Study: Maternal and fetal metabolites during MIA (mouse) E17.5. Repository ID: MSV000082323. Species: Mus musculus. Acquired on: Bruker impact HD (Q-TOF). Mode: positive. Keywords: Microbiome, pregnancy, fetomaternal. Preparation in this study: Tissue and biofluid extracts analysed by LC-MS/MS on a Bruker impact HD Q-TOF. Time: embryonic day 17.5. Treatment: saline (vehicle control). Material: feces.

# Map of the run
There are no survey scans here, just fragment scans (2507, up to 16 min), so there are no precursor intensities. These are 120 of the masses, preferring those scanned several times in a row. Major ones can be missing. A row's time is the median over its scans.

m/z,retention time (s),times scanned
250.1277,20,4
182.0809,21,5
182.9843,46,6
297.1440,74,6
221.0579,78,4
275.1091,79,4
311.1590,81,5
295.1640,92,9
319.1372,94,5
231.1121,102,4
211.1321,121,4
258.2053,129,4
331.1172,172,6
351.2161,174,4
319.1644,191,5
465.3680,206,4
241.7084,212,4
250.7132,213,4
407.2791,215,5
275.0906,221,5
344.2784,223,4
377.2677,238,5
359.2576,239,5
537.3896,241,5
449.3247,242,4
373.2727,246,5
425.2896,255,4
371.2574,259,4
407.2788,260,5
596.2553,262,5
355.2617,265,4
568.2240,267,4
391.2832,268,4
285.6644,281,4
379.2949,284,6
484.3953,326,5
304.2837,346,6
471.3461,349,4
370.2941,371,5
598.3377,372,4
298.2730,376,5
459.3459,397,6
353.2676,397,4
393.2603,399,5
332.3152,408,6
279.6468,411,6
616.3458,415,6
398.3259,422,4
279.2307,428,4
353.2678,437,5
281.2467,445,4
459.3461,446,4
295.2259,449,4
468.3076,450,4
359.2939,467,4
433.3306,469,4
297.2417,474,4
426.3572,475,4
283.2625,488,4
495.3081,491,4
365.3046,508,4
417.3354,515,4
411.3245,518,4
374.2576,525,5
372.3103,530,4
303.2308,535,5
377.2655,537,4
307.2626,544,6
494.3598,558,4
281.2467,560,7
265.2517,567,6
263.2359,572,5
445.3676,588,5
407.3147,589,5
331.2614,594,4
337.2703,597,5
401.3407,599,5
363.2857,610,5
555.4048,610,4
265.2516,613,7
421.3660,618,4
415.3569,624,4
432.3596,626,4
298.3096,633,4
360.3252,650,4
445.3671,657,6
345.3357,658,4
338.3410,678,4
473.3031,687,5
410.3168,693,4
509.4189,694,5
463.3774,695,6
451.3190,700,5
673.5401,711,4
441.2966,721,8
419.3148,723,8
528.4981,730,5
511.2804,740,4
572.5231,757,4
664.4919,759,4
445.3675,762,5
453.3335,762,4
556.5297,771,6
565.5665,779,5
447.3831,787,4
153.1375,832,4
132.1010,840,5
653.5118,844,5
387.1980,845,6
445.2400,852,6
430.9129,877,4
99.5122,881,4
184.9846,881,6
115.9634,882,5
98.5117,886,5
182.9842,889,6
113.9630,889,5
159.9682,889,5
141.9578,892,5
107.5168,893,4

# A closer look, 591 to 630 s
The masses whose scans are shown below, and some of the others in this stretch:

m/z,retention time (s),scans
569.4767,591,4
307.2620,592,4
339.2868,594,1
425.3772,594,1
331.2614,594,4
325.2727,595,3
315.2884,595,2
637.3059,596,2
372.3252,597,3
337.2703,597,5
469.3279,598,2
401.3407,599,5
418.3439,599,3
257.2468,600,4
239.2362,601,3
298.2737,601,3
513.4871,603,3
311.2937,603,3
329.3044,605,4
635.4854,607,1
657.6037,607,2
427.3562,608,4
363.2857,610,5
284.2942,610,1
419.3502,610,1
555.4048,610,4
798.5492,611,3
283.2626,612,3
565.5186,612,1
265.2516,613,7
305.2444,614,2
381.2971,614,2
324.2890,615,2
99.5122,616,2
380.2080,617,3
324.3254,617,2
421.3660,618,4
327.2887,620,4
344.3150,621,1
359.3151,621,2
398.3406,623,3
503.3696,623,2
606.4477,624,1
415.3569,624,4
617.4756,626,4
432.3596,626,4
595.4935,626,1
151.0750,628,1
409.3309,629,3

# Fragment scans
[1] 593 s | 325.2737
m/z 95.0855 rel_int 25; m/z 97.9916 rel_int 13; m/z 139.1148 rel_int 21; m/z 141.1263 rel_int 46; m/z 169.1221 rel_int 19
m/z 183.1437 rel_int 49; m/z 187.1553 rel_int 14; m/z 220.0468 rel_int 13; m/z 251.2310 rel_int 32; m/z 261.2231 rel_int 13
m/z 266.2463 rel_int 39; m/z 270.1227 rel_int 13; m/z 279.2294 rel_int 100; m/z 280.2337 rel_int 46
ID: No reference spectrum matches. Formula: undetermined. By mass alone: 169.1221 C10H17O2+, 95.0855 C7H11+.

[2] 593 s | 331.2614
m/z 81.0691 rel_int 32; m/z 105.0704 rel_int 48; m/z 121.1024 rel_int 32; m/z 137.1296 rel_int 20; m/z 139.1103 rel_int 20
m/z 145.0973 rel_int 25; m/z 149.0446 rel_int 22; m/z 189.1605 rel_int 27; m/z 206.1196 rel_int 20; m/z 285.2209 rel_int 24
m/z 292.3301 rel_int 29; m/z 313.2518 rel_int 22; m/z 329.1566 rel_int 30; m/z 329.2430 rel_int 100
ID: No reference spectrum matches. Formula: undetermined. By mass alone: 81.0691 C6H9+.

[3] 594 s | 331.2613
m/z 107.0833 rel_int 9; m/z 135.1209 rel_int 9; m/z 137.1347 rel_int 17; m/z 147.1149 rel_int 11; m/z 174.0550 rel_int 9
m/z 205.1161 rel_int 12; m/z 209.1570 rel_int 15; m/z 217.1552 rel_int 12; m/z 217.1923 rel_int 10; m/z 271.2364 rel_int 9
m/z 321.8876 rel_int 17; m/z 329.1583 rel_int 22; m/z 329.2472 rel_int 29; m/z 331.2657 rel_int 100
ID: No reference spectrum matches. Formula: undetermined.

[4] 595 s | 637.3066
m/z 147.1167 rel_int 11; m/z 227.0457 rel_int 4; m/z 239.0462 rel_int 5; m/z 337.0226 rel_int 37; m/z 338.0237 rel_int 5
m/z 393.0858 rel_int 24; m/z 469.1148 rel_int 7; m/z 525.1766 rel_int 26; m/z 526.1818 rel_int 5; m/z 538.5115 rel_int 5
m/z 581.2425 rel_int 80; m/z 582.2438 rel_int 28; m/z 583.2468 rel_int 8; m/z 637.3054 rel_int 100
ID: Ion formula probably C33H51O8P2+. Estimated probability 0.58.
Ranked candidates for C33H50O8P2 [M+H]+: CC(C)(C)c1ccc(OP2(=O)OCC3(CO2)COP(=O)(Oc2ccc(C(C)(C)C)cc2C(C)(C)C)OC3)c(C(C)(C)C)c1 (28%) | none of these (72%)
Peak formulas, by exact mass: m/z 147.1167 C11H15+ | m/z 227.0457 C10H12O4P+ | m/z 239.0462 C11H12O4P+ | m/z 337.0226 C11H15O8P2+ | m/z 393.0858 C15H23O8P2+ | m/z 469.1148 C21H27O8P2+ (C12H24 lost) | m/z 525.1766 C25H35O8P2+ (C8H16 lost) | m/z 581.2425 C29H43O8P2+ (C4H8 lost) | m/z 637.3054 precursor

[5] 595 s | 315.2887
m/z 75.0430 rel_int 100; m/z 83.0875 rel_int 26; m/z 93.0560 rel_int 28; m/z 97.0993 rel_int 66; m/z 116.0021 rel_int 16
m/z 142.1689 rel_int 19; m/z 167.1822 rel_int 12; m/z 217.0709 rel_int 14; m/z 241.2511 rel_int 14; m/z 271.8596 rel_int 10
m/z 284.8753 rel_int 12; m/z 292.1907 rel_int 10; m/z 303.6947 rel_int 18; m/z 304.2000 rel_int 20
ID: C19H39O3+; most likely C19H38O3 as [M+H]+. No structure assigned. Some main peaks are unassigned, so the spectrum may be mixed.

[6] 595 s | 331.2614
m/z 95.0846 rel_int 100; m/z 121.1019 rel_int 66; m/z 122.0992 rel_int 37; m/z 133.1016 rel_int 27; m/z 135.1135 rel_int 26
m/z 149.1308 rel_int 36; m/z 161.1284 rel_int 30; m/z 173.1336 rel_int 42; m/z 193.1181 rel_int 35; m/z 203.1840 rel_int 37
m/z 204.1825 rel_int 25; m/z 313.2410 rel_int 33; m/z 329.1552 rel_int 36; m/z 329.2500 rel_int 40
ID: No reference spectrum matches. Formula: undetermined. By mass alone: 95.0846 C7H11+.

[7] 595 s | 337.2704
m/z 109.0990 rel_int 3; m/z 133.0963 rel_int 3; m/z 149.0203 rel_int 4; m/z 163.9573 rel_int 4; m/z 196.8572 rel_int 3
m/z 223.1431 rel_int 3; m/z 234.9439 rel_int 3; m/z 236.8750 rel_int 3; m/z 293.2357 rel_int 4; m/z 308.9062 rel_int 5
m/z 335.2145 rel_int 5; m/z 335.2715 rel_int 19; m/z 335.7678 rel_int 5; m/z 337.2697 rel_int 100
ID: Comes out with scan 5, and together they fit one molecule, C19H38O3, as [M+H]+ there and [M+Na]+ here. That would make the ion C19H38NaO3+.

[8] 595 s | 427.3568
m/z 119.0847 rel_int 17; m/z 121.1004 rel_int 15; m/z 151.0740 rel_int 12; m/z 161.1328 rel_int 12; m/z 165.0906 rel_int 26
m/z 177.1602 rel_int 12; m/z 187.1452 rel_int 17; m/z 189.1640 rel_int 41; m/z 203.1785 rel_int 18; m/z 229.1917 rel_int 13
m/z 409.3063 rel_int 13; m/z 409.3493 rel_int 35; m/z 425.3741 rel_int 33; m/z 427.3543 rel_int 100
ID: Ion formula C29H47O2+; adduct and structure open.

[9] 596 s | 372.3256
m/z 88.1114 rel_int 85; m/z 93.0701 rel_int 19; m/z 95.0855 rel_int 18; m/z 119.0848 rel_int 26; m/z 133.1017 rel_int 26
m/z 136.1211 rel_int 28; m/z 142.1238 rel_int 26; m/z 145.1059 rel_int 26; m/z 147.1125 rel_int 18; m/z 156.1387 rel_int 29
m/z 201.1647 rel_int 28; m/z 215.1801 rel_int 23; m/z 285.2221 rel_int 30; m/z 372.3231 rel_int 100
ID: Ion formula probably C25H42NO+.

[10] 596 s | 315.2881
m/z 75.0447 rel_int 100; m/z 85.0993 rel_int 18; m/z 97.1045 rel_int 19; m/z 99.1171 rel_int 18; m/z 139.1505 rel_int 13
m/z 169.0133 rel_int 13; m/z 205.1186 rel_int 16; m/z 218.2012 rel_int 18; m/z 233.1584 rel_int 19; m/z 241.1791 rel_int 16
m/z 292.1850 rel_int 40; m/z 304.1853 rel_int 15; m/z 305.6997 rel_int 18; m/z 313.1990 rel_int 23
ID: Ion formula probably C19H39O3+. A better scan would help confirm this. Some main peaks are unassigned, so the spectrum may be mixed.

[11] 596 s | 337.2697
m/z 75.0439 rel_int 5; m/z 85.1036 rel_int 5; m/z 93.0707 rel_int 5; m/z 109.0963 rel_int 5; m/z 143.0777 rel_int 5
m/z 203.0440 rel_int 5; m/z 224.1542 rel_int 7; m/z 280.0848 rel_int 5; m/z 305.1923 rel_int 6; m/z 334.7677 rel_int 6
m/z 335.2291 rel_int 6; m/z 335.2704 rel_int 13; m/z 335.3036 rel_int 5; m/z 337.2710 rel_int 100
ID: Comes out with scan 5, and together they fit one molecule, C19H38O3, as [M+H]+ there and [M+Na]+ here. So this ion is probably C19H38NaO3+.

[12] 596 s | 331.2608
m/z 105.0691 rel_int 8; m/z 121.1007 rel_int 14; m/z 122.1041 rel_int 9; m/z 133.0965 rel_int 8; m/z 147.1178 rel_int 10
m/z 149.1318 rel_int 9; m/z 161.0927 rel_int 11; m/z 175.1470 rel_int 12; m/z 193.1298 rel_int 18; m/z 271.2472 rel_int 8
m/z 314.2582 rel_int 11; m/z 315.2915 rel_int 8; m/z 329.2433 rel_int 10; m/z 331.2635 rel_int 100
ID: Ion formula probably C22H35O2+. A better scan would help confirm this.

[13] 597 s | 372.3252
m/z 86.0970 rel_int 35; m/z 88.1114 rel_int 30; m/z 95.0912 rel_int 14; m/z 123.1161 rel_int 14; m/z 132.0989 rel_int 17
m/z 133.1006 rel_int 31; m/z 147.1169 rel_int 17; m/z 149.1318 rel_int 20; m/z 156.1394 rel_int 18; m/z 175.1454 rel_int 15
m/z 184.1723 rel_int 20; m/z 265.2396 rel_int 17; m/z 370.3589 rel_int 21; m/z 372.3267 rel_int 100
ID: Ion formula probably C25H42NO+. A better scan would help confirm this.

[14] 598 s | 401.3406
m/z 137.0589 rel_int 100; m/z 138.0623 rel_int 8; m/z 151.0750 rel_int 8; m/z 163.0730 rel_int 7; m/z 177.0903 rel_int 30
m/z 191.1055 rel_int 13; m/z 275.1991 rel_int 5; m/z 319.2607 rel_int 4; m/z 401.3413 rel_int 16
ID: Ion formula C27H45O2+; adduct and structure open. Estimated probability 0.99.
Peak formulas, by exact mass: m/z 137.0589 C8H9O2+ | m/z 151.0750 C9H11O2+ | m/z 177.0903 C11H13O2+ | m/z 191.1055 C12H15O2+ | m/z 275.1991 C18H27O2+ (C9H18 lost) | m/z 319.2607 C21H35O2+ (C6H10 lost) | m/z 401.3413 precursor

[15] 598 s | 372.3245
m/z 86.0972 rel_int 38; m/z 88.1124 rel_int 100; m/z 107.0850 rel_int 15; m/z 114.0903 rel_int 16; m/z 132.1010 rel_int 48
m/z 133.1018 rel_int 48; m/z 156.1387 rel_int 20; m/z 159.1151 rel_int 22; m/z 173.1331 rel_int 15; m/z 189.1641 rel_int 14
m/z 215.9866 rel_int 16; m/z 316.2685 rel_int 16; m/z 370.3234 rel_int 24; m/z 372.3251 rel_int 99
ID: Ion formula probably C25H42NO+. A better scan would help confirm this.

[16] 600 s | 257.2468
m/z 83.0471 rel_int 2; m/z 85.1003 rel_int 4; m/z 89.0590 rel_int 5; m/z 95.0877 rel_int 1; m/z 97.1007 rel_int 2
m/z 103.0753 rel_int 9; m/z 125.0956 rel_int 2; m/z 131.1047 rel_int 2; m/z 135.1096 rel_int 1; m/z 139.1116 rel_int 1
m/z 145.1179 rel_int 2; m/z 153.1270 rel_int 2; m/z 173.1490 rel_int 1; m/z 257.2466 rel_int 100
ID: Ion formula C16H33O2+; adduct and structure open. Possibly formed in the source. Estimated probability 1.00.
Peak formulas, by exact mass: m/z 85.1003 C6H13+ (C10H20O2 lost) | m/z 97.1007 C7H13+ (C9H20O2 lost) | m/z 103.0753 C5H11O2+ (C11H22 lost) | m/z 125.0956 C8H13O+ | m/z 139.1116 C9H15O+ | m/z 257.2466 precursor

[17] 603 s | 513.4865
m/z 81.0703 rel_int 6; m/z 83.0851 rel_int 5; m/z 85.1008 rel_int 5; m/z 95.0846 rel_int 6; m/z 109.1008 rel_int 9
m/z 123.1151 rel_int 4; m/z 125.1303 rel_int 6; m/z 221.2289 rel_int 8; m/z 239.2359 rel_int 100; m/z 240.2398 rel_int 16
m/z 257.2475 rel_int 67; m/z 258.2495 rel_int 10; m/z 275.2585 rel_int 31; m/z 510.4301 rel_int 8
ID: Ion formula C32H65O4+; adduct and structure open. Estimated probability 1.00.
Peak formulas, by exact mass: m/z 81.0703 C6H9+ | m/z 83.0851 C6H11+ | m/z 85.1008 C6H13+ | m/z 95.0846 C7H11+ | m/z 109.1008 C8H13+ | m/z 239.2359 C16H31O+ | m/z 257.2475 C16H33O2+

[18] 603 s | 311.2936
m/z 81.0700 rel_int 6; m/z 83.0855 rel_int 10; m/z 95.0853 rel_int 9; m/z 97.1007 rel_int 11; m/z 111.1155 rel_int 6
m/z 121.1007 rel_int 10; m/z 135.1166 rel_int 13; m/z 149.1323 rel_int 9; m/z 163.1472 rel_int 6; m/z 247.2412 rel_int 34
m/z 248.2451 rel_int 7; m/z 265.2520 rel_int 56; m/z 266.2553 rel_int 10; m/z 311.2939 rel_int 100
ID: C20H39O2+; most likely C20H38O2 as [M+H]+. No structure assigned. Estimated probability 0.98.
Peak formulas, by exact mass: m/z 81.0700 C6H9+ | m/z 83.0855 C6H11+ | m/z 95.0853 C7H11+ | m/z 97.1007 C7H13+ | m/z 111.1155 C8H15+ | m/z 121.1007 C9H13+ | m/z 135.1166 C10H15+ | m/z 149.1323 C11H17+ | m/z 163.1472 C12H19+ | m/z 247.2412 C18H31+ | m/z 265.2520 C18H33O+ (C2H6O lost) | m/z 311.2939 precursor

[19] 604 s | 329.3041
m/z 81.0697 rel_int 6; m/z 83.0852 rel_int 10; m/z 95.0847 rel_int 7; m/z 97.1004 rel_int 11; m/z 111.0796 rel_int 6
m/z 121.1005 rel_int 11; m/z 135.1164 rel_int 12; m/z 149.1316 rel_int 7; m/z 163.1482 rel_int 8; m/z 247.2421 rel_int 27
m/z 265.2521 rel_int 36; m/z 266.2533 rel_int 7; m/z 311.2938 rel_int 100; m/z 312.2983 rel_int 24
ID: Level 3: related to the [M+H]+ ion of Methyl 12-hydroxyoctadecanoate, CCCCCCC(O)CCCCCCCCCCC(=O)OC, with +CH2 (+14.0157 Da). So [M+H]+ of C20H40O3. Likely change: one more CH2 (methylated form or homolog). Treat the relationship as a lead only.
Peak formulas, by exact mass: m/z 81.0697 C6H9+ | m/z 83.0852 C6H11+ | m/z 95.0847 C7H11+ | m/z 97.1004 C7H13+ | m/z 111.0796 C7H11O+ | m/z 121.1005 C9H13+ | m/z 135.1164 C10H15+ | m/z 149.1316 C11H17+ | m/z 163.1482 C12H19+ | m/z 247.2421 C18H31+ | m/z 265.2521 C18H33O+ | m/z 311.2938 C20H39O2+ (H2O lost)

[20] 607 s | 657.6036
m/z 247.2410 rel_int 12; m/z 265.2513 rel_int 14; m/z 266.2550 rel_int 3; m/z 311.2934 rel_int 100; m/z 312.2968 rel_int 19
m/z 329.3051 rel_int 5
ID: Comes out with scan 19, and the two masses fit one molecule, C20H40O3, as [M+H]+ there and [2M+H]+ here. So this ion is probably C40H81O6+.
Peak formulas, by exact mass: m/z 247.2410 C18H31+ | m/z 265.2513 C18H33O+ | m/z 311.2934 C20H39O2+ | m/z 329.3051 C20H41O3+

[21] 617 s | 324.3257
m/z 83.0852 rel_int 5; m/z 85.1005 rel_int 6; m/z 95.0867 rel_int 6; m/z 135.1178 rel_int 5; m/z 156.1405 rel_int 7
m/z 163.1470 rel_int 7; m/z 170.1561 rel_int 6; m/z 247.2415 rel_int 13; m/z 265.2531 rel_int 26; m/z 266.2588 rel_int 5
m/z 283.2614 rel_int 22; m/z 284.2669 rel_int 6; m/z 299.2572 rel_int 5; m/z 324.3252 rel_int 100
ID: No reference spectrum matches. Formula: undetermined. By mass alone: 85.1005 C6H13+, 83.0852 C6H11+.

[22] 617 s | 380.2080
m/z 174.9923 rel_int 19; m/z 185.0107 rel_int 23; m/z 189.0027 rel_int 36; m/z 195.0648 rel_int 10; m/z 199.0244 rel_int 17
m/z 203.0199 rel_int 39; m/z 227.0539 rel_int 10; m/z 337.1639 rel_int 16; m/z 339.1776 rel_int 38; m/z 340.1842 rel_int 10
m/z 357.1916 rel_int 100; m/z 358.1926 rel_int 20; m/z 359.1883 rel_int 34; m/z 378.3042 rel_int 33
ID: Reads as metal adduct ion. Estimated probability 0.67.

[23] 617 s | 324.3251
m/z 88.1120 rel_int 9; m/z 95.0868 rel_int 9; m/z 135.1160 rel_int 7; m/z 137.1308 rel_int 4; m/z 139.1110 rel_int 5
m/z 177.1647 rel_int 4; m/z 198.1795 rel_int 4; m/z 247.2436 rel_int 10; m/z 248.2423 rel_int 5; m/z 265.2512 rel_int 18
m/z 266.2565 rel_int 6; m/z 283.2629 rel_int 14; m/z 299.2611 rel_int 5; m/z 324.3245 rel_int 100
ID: Ion formula probably C21H42NO+.

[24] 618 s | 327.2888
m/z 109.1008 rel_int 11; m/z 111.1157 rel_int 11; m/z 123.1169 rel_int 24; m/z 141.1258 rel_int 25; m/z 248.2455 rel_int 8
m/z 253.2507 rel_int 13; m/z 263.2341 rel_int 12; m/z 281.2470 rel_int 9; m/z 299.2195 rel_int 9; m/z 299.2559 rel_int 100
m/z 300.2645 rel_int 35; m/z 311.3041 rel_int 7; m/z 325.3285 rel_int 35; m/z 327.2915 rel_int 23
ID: Ion formula probably C20H39O3+. Estimated probability 0.84.
Ranked candidates for C20H38O3 [M+H]+: ethyl 8-(3-octyloxiran-2-yl)octanoate, CCCCCCCCC1OC1CCCCCCCC(=O)OCC (7%) | ethyl 3-oxooctadecanoate, CCCCCCCCCCCCCCCC(=O)CC(=O)OCC (5%) | ethyl 8-oxooctadecanoate, CCCCCCCCCCC(=O)CCCCCCC(=O)OCC (4%) | ethyl 10-oxooctadecanoate, CCCCCCCCC(=O)CCCCCCCCC(=O)OCC (3%) | none of these (81%)
Peak formulas, by exact mass: m/z 109.1008 C8H13+ | m/z 111.1157 C8H15+ | m/z 123.1169 C9H15+ | m/z 253.2507 C17H33O+ (C3H6O2 lost) | m/z 281.2470 C18H33O2+ (C2H6O lost) | m/z 299.2559 C18H35O3+ (C2H4 lost) | m/z 327.2915 precursor

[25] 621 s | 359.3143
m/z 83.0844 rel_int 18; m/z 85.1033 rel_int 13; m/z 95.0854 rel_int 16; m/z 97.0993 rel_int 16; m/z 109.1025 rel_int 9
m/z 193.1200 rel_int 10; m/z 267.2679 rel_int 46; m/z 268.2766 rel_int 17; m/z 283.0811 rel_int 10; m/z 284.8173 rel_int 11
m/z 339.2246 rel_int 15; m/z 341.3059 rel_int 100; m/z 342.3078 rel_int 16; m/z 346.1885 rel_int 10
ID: Ion formula C21H43O4+; adduct and structure open.

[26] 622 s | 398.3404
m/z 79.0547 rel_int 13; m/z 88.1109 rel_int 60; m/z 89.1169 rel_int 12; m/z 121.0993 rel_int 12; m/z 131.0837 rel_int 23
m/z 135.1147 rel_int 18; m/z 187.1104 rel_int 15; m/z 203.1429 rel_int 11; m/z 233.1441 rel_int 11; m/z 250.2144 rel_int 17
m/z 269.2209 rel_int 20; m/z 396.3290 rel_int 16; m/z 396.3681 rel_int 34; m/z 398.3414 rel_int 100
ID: Ion formula probably C27H44NO+.

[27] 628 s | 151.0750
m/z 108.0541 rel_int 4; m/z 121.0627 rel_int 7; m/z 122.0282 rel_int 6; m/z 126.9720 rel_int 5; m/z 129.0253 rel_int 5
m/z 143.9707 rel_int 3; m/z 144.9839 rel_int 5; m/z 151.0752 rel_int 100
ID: C9H11O2+; most likely C9H10O2 as [M+H]+. No structure assigned.

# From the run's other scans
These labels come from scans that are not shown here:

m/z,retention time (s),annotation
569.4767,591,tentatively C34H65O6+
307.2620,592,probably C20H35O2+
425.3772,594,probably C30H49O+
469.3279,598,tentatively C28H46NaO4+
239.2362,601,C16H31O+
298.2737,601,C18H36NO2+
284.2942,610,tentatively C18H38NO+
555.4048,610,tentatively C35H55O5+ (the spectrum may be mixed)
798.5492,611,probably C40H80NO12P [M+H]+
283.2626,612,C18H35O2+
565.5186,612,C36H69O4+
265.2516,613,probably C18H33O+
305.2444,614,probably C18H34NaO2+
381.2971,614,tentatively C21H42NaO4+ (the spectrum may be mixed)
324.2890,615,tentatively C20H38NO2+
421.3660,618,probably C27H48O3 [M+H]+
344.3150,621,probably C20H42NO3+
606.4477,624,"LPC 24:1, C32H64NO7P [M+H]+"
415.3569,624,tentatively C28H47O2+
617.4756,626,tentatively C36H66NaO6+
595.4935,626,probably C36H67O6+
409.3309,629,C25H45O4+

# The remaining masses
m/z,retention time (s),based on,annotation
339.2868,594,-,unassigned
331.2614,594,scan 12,tentatively C22H35O2+
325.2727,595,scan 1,unassigned
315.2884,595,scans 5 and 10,probably C19H38O3 [M+H]+ (the spectrum may be mixed)
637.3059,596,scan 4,tentatively C33H51O8P2+
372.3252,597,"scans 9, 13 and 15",tentatively C25H42NO+
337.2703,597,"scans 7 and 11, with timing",probably [M+Na]+ of the molecule that gives 315.2884 (C19H38O3)
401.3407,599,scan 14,C27H45O2+
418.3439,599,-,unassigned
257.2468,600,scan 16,C16H33O2+
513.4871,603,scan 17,C32H65O4+
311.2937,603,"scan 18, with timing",probably [M+H-H2O]+ of the molecule that gives 329.3044 (C20H40O3)
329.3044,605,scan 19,probably C20H40O3 [M+H]+
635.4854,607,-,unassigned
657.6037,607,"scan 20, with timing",probably [2M+H]+ of the molecule that gives 329.3044 (C20H40O3)
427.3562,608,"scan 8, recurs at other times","probably C29H47O2+ (perhaps background, or a peak's tail)"
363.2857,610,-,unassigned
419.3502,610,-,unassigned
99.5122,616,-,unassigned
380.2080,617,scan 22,probably a metal adduct ion
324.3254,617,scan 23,tentatively C21H42NO+
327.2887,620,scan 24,tentatively C20H39O3+
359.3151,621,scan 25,probably C21H43O4+
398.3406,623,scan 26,tentatively C27H44NO+
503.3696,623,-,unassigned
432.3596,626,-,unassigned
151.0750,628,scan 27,probably C9H10O2 [M+H]+

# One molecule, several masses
- At 595 s, 2 masses probably come from one molecule, C19H38O3: 315.2884 [M+H]+ and 337.2703 [M+Na]+.
- At 605 s, 3 masses probably come from one molecule, C20H40O3: 329.3044 [M+H]+, 311.2937 [M+H-H2O]+ and 657.6037 [2M+H]+.